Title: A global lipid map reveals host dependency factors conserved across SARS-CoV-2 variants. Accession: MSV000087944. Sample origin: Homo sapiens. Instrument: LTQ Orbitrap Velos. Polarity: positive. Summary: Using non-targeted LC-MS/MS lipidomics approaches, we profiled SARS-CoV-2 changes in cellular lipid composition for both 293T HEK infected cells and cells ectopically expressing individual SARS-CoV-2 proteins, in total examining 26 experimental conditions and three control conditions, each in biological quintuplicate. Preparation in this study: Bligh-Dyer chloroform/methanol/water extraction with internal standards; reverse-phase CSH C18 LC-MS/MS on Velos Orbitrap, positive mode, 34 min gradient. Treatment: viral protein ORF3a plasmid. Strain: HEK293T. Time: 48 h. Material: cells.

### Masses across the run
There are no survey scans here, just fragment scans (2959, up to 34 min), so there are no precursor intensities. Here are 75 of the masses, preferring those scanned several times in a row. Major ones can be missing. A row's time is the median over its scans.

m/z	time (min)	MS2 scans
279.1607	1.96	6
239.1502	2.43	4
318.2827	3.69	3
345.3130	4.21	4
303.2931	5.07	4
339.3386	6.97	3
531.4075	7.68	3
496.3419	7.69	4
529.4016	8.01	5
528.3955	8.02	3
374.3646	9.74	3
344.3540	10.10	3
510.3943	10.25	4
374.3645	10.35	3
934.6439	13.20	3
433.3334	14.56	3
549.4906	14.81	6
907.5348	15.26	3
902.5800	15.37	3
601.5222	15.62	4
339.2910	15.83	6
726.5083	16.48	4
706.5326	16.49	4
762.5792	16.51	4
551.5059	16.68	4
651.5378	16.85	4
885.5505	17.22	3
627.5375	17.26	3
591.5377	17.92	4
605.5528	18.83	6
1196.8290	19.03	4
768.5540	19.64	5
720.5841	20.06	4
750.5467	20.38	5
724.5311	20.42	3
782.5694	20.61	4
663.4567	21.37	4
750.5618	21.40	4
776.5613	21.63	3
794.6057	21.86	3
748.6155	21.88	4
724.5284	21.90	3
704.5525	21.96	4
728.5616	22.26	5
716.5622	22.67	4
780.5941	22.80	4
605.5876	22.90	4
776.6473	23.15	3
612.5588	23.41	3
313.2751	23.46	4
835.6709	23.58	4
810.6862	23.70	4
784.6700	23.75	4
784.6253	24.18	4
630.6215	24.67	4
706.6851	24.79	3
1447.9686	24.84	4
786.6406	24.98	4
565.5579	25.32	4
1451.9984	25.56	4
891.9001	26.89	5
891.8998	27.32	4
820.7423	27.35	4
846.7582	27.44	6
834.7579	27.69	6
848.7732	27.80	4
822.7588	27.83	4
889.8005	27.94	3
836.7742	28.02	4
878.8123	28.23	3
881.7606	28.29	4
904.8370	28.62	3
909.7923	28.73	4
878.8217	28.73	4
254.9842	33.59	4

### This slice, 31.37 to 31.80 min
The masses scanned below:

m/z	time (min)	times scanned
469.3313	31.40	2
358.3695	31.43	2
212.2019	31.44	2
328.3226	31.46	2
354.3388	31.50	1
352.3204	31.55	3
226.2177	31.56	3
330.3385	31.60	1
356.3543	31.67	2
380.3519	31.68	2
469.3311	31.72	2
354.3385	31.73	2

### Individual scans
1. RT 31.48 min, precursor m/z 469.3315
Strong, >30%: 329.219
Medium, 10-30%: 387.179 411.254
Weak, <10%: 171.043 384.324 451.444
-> Best ion formula, uncertain: C28H46NaO4+. This scan alone may not settle the call. Much of the strong signal is not assigned to this ion.

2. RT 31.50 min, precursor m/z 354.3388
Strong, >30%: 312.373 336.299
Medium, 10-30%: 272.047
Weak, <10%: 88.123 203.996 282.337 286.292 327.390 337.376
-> Best ion formula, uncertain: C22H44NO2+. This scan alone may not settle the call.

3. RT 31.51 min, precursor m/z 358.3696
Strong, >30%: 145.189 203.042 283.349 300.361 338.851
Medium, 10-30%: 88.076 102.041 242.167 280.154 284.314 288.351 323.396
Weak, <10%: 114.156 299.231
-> Best ion formula, uncertain: C22H48NO2+. Much of the strong signal is not assigned to this ion.

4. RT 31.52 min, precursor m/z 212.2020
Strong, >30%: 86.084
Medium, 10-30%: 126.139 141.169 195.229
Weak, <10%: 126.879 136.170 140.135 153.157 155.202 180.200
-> Best ion formula, uncertain: C13H26NO+. Much of the strong signal is not assigned to this ion.

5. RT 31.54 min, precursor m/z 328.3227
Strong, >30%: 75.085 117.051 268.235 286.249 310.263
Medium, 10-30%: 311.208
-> Ion formula C20H42NO2+; adduct and structure open. Much of the strong signal is not assigned to this ion.

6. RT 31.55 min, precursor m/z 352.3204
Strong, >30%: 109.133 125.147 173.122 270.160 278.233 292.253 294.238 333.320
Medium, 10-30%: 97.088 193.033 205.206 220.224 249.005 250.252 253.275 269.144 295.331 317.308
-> Best ion formula, uncertain: C20H43NNaO2+. Another ion of the same compound would help confirm this. Much of the strong signal is not assigned to this ion.

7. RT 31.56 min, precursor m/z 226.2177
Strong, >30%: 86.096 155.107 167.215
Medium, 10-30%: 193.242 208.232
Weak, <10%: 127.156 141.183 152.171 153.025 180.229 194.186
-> Best ion formula, uncertain: C14H28NO+. This scan alone may not settle the call. Much of the strong signal is not assigned to this ion.

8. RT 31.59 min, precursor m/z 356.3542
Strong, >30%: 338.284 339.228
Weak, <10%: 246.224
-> Ion formula C22H46NO2+; adduct and structure open. Much of the strong signal is not assigned to this ion.

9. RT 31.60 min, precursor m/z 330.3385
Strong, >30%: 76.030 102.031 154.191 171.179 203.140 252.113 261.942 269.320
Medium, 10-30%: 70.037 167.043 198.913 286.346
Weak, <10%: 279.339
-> Ion formula C20H44NO2+; adduct and structure open. Much of the strong signal is not assigned to this ion.

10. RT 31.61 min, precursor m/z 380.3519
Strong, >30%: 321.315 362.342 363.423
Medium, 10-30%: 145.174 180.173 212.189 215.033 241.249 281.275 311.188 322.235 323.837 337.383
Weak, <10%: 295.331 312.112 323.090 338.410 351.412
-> Ion formula C22H47NNaO2+; adduct and structure open. Another ion of the same compound would help confirm this.

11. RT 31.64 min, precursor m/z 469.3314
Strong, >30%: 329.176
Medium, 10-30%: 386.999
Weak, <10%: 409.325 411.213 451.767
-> Best ion formula, uncertain: C28H46NaO4+. This scan alone may not settle the call. Much of the strong signal is not assigned to this ion.

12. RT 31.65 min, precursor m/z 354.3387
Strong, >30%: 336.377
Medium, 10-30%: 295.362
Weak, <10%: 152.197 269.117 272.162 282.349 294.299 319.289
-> Best ion formula, uncertain: C22H44NO2+. Much of the strong signal is not assigned to this ion.

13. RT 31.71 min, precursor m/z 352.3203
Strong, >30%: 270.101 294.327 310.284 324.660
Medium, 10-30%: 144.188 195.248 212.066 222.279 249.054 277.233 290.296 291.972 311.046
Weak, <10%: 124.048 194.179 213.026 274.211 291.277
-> Best ion formula, uncertain: C20H43NNaO2+. Another ion of the same compound would help confirm this. Much of the strong signal is not assigned to this ion.

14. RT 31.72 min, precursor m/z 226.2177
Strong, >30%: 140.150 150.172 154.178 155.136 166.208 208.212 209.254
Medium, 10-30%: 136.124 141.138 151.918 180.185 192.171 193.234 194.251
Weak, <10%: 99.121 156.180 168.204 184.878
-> Best ion formula, uncertain: C14H28NO+. This scan alone may not settle the call. Much of the strong signal is not assigned to this ion.

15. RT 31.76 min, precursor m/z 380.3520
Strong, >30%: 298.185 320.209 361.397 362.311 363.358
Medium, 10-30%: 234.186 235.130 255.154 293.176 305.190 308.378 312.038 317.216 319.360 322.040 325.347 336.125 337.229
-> Best ion formula, uncertain: C22H47NNaO2+. Another ion of the same compound would help confirm this. Much of the strong signal is not assigned to this ion.

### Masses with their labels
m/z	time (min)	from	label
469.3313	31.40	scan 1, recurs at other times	tentatively C28H46NaO4+ (the spectrum may be mixed) (perhaps background, or a peak's tail)
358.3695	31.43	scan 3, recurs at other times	tentatively C22H48NO2+ (the spectrum may be mixed) (perhaps background, or a peak's tail)
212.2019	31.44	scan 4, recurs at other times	tentatively C13H26NO+ (the spectrum may be mixed) (perhaps background, or a peak's tail)
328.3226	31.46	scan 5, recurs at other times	probably C20H42NO2+ (the spectrum may be mixed) (perhaps background, or a peak's tail)
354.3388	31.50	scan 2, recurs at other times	tentatively C22H44NO2+ (perhaps background, or a peak's tail)
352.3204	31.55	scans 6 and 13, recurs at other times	tentatively C20H43NNaO2+ (the spectrum may be mixed) (perhaps background, or a peak's tail)
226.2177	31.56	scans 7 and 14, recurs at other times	tentatively C14H28NO+ (the spectrum may be mixed) (perhaps background, or a peak's tail)
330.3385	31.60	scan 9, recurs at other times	probably C20H44NO2+ (the spectrum may be mixed) (perhaps background, or a peak's tail)
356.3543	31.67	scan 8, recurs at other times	probably C22H46NO2+ (the spectrum may be mixed) (perhaps background, or a peak's tail)
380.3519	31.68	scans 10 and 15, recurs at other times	probably C22H47NNaO2+ (perhaps background, or a peak's tail)
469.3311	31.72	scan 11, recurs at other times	tentatively C28H46NaO4+ (the spectrum may be mixed) (perhaps background, or a peak's tail)
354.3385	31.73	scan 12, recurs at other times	tentatively C22H44NO2+ (the spectrum may be mixed) (perhaps background, or a peak's tail)